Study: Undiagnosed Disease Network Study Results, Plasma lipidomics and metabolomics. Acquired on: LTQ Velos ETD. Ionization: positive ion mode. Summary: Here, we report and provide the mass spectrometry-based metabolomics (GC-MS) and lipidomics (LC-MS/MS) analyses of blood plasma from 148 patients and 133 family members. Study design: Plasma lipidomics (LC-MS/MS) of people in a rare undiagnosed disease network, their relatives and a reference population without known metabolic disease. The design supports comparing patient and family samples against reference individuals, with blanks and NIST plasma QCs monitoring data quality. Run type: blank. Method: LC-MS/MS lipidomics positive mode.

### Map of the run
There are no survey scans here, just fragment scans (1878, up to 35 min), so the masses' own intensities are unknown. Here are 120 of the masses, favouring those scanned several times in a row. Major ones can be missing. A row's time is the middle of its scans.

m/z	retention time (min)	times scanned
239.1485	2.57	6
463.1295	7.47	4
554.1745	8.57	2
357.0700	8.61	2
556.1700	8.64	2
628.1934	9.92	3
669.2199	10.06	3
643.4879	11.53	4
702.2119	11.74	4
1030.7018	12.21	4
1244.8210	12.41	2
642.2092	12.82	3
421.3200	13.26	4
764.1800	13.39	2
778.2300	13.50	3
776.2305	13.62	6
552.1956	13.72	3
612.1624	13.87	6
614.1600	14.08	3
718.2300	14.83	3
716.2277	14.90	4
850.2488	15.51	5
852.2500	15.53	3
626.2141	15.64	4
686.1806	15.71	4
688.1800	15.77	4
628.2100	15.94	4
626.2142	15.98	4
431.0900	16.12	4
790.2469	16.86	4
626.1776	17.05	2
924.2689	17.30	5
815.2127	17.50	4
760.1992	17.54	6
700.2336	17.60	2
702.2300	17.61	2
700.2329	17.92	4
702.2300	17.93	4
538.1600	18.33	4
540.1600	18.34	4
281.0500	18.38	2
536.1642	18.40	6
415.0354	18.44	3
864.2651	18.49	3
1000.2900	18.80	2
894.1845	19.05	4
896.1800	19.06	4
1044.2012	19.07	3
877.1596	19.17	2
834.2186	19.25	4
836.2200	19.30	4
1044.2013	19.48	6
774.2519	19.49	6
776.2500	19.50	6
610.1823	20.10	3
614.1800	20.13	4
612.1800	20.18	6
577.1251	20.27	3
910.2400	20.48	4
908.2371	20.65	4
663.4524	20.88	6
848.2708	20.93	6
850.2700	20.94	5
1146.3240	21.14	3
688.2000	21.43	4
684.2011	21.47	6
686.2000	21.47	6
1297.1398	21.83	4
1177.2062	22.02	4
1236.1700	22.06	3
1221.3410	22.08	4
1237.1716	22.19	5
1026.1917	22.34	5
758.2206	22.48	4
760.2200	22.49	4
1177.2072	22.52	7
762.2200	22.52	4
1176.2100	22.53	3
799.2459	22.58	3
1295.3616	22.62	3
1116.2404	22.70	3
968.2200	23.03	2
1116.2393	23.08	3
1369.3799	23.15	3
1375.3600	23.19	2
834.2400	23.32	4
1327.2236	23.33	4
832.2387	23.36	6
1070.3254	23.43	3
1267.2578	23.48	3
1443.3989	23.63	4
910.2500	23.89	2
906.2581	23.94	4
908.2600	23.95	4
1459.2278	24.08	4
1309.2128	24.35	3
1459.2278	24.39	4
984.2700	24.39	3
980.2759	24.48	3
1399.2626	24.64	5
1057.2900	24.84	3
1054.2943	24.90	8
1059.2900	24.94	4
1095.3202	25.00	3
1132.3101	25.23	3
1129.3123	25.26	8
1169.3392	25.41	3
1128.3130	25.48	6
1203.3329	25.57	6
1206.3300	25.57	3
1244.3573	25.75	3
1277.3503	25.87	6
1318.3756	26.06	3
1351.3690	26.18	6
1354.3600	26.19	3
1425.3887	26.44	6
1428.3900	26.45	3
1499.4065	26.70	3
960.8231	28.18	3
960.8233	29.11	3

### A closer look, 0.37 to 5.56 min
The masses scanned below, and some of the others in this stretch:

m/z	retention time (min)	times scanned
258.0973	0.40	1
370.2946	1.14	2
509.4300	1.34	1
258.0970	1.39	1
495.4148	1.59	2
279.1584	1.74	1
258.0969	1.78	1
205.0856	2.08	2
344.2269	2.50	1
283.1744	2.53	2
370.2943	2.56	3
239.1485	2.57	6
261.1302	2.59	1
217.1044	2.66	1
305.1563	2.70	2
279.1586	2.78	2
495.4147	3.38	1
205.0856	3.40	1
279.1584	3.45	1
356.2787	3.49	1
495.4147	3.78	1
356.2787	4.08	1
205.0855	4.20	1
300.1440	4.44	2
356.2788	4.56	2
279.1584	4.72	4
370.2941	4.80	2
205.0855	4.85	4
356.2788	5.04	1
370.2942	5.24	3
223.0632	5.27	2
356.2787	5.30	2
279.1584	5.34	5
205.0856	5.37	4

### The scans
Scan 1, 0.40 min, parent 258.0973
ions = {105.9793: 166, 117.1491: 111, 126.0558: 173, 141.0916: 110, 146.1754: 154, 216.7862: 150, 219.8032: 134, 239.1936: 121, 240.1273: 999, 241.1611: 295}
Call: Neutral losses: C5H8O4 to 126.0558. Small ions: 141.0916 C8H13O2+, 126.0558 C6H8NO2+. No confident formula. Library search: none.

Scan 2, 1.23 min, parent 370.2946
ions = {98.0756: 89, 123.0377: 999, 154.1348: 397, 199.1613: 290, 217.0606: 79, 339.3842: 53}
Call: Ion formula probably C21H40NO4+. This scan alone may not settle the call. Much of the strong signal is not assigned to this ion.

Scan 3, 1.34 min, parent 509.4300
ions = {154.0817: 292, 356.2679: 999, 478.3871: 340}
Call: Neutral losses: CH5N to 478.3871. Ranked ion formulas (unconfirmed): C30H57N2O4+, score 0.38. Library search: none.

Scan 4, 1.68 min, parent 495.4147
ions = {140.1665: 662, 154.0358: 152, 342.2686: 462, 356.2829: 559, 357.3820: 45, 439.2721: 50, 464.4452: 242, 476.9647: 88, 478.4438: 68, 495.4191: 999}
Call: Ion formula probably C29H55N2O4+.

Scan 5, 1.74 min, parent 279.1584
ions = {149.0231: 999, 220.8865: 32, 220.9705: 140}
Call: C16H23O4+; most likely C16H22O4 as [M+H]+. No structure assigned. (p = 0.95). Class: Benzene and substituted derivatives.
Fragment ions:
- m/z 149.0231 C8H5O3+

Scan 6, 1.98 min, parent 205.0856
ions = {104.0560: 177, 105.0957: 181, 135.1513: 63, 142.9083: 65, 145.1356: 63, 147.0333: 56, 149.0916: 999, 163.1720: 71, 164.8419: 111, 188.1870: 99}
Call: Ion formula C12H13O3+; adduct and structure open. This scan alone may not settle the call. Much of the strong signal is not assigned to this ion.

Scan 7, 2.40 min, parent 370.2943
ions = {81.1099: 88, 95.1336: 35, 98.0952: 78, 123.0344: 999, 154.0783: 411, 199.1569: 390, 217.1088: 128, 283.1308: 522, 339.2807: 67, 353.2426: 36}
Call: Ion formula probably C21H40NO4+. This scan alone may not settle the call. Much of the strong signal is not assigned to this ion.

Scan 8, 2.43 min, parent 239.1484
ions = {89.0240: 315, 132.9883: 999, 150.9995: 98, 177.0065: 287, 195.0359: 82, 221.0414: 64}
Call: Ion formula C10H23O6+; adduct and structure open. This scan alone may not settle the call. Much of the strong signal is not assigned to this ion.

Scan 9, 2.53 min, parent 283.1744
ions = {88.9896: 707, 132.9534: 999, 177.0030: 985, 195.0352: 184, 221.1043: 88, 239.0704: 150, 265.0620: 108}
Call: Ion formula C12H27O7+; adduct and structure open. This scan alone may not settle the call. Much of the strong signal is not assigned to this ion.

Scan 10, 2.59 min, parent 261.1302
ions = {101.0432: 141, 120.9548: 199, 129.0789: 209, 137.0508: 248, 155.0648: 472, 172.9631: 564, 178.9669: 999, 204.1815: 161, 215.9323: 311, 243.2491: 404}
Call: Ion formula C10H22NaO6+; adduct and structure open. Another ion of the same compound would help confirm this. Much of the strong signal is not assigned to this ion.

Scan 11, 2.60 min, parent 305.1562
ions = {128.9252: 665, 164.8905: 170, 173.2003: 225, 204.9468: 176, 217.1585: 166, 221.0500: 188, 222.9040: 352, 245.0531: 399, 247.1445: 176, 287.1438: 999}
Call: Ion formula probably C12H26NaO7+. Another ion of the same compound would help confirm this. Much of the strong signal is not assigned to this ion.

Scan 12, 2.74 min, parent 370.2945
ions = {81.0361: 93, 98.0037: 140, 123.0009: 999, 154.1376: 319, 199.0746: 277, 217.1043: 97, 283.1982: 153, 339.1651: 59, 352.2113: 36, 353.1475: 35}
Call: Ion formula probably C21H40NO4+. This scan alone may not settle the call. Much of the strong signal is not assigned to this ion.

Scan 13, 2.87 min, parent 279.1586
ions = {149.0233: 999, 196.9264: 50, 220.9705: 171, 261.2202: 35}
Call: C16H23O4+; most likely C16H22O4 as [M+H]+. No structure assigned. (p = 0.96). Class: Benzene and substituted derivatives.
Fragment ions:
- m/z 149.0233 C8H5O3+

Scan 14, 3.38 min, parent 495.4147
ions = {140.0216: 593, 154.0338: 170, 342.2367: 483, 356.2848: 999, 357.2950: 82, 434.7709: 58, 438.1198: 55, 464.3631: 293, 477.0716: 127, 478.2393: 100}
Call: Ion formula probably C29H55N2O4+.

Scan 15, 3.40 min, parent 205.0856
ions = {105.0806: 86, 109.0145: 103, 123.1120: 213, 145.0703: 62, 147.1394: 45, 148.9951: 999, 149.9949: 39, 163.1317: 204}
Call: Ion formula probably C12H13O3+. This scan alone may not settle the call. Much of the strong signal is not assigned to this ion.

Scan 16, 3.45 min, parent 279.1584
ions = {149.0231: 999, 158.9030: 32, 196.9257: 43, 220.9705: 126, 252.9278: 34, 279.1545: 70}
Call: C16H23O4+; most likely C16H22O4 as [M+H]+. No structure assigned. (p = 0.94). Class: Benzene and substituted derivatives.
Fragment ions:
- m/z 149.0231 C8H5O3+

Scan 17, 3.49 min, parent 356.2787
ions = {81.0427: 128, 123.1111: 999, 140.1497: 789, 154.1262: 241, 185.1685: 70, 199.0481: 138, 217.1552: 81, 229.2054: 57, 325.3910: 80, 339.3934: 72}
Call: Ion formula probably C20H38NO4+. This scan alone may not settle the call. Much of the strong signal is not assigned to this ion.

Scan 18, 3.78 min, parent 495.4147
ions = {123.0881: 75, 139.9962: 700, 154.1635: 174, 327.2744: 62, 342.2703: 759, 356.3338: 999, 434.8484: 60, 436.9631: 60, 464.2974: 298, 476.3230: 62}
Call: Ion formula probably C29H55N2O4+. Much of the strong signal is not assigned to this ion.

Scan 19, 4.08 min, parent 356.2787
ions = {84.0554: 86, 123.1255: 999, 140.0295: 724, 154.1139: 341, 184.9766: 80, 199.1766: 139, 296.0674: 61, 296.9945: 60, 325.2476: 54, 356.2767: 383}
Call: Ion formula C20H38NO4+; adduct and structure open. This scan alone may not settle the call. Much of the strong signal is not assigned to this ion.

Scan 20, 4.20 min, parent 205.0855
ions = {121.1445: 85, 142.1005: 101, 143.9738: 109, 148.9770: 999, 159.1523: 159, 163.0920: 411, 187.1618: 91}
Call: Ion formula probably C12H13O3+. This scan alone may not settle the call. Much of the strong signal is not assigned to this ion.

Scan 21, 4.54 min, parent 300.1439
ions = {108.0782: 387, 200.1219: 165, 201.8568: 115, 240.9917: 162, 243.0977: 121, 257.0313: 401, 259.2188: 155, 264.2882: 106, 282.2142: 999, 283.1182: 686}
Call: Neutral losses: NH3 to 283.1182. No confident formula. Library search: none.

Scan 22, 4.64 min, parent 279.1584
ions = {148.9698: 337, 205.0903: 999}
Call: Ion formula probably C16H23O4+. Much of the strong signal is not assigned to this ion.

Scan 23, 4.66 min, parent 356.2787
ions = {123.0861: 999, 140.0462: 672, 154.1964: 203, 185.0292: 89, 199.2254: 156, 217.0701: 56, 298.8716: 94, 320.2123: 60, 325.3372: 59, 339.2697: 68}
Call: Ion formula probably C20H38NO4+. This scan alone may not settle the call. Much of the strong signal is not assigned to this ion.

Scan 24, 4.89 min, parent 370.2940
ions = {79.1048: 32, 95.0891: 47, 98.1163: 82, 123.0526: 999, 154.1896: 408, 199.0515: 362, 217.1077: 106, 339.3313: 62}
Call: Ion formula probably C21H40NO4+. This scan alone may not settle the call. (p = 0.72)

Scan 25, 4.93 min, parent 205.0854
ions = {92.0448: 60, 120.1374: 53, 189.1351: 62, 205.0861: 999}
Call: Ion formula probably C12H13O3+. This scan alone may not settle the call.

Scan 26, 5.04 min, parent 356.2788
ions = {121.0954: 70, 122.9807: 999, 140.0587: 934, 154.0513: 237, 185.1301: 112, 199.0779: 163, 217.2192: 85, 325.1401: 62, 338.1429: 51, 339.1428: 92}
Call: Ion formula probably C20H38NO4+. Much of the strong signal is not assigned to this ion.

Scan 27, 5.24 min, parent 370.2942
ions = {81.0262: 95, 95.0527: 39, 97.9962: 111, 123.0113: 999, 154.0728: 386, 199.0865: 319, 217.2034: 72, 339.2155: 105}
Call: Ion formula C21H40NO4+; adduct and structure open. This scan alone may not settle the call. Much of the strong signal is not assigned to this ion.

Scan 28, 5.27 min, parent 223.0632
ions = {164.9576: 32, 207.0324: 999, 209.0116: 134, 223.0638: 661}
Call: Reads as siloxane background ion. (p = 0.95)

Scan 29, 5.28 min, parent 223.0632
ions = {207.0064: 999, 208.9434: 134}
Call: Reads as siloxane background ion. This scan alone may not settle the call. (p = 0.93)

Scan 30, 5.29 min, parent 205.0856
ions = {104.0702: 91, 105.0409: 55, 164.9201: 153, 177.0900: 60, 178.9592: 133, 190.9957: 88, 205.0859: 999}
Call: Ion formula probably C12H13O3+. This scan alone may not settle the call.

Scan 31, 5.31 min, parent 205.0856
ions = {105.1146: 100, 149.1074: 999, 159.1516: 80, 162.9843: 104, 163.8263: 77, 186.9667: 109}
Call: Ion formula probably C12H13O3+. This scan alone may not settle the call. Much of the strong signal is not assigned to this ion.

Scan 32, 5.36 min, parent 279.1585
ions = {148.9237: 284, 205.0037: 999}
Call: Ion formula C16H23O4+; adduct and structure open. This scan alone may not settle the call. Much of the strong signal is not assigned to this ion.

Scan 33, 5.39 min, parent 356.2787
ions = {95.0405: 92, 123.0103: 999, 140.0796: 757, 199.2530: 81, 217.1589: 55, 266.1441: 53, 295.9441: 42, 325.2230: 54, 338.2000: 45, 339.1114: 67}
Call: Ion formula probably C20H38NO4+. This scan alone may not settle the call. Much of the strong signal is not assigned to this ion.

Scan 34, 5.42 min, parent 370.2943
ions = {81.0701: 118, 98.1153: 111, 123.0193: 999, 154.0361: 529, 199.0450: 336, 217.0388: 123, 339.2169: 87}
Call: Ion formula probably C21H40NO4+. This scan alone may not settle the call. Much of the strong signal is not assigned to this ion.

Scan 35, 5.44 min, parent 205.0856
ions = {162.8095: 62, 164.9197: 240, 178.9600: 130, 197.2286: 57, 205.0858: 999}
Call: Reads as inorganic or metal-containing ion. This scan alone may not settle the call. (p = 0.78)

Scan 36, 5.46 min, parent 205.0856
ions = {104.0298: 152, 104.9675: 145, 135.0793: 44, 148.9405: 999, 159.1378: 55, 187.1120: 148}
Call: Ion formula probably C12H13O3+. This scan alone may not settle the call. Much of the strong signal is not assigned to this ion.

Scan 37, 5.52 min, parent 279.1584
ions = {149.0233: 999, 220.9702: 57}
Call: C16H23O4+; most likely C16H22O4 as [M+H]+. No structure assigned. (p = 0.96). Class: Benzene and substituted derivatives.
Fragment ions:
- m/z 149.0233 C8H5O3+

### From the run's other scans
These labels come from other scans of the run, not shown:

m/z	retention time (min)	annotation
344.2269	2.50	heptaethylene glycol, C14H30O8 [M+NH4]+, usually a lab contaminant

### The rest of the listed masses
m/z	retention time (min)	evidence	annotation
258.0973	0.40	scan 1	no label
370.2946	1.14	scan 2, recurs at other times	tentatively C21H40NO4+ (the spectrum may be mixed) (perhaps background, or a peak's tail)
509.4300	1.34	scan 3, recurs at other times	no label (perhaps background, or a peak's tail)
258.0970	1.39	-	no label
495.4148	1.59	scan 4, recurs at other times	tentatively C29H55N2O4+ (perhaps background, or a peak's tail)
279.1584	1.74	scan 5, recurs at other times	probably C16H22O4 [M+H]+ (perhaps background, or a peak's tail)
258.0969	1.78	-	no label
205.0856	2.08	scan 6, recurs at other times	probably C12H13O3+ (the spectrum may be mixed) (perhaps background, or a peak's tail)
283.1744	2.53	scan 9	probably C12H27O7+ (the spectrum may be mixed)
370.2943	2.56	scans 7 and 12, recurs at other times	tentatively C21H40NO4+ (the spectrum may be mixed) (perhaps background, or a peak's tail)
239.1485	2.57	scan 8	probably C10H23O6+ (the spectrum may be mixed)
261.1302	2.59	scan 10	probably C10H22NaO6+ (the spectrum may be mixed)
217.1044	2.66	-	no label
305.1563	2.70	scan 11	tentatively C12H26NaO7+ (the spectrum may be mixed)
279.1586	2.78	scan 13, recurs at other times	probably C16H22O4 [M+H]+ (perhaps background, or a peak's tail)
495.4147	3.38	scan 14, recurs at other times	tentatively C29H55N2O4+ (perhaps background, or a peak's tail)
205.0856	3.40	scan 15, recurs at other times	tentatively C12H13O3+ (the spectrum may be mixed) (perhaps background, or a peak's tail)
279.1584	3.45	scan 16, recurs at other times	probably C16H22O4 [M+H]+ (perhaps background, or a peak's tail)
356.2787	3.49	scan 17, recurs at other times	tentatively C20H38NO4+ (the spectrum may be mixed) (perhaps background, or a peak's tail)
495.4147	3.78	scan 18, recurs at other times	tentatively C29H55N2O4+ (the spectrum may be mixed) (perhaps background, or a peak's tail)
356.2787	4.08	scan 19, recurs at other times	probably C20H38NO4+ (the spectrum may be mixed) (perhaps background, or a peak's tail)
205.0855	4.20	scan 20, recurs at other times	tentatively C12H13O3+ (the spectrum may be mixed) (perhaps background, or a peak's tail)
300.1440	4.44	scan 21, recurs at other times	no label (perhaps background, or a peak's tail)
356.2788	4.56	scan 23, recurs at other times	tentatively C20H38NO4+ (the spectrum may be mixed) (perhaps background, or a peak's tail)
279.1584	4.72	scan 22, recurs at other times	tentatively C16H23O4+ (the spectrum may be mixed) (perhaps background, or a peak's tail)
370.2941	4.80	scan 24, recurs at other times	tentatively C21H40NO4+ (perhaps background, or a peak's tail)
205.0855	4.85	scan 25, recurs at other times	tentatively C12H13O3+ (perhaps background, or a peak's tail)
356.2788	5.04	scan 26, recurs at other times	tentatively C20H38NO4+ (the spectrum may be mixed) (perhaps background, or a peak's tail)
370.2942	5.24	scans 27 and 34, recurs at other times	probably C21H40NO4+ (the spectrum may be mixed) (perhaps background, or a peak's tail)
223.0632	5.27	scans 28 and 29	probably a siloxane background ion
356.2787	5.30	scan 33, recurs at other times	tentatively C20H38NO4+ (the spectrum may be mixed) (perhaps background, or a peak's tail)
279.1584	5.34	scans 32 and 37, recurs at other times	probably C16H22O4 [M+H]+ (perhaps background, or a peak's tail)
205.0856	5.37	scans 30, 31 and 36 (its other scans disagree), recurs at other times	tentatively C12H13O3+ (perhaps background, or a peak's tail)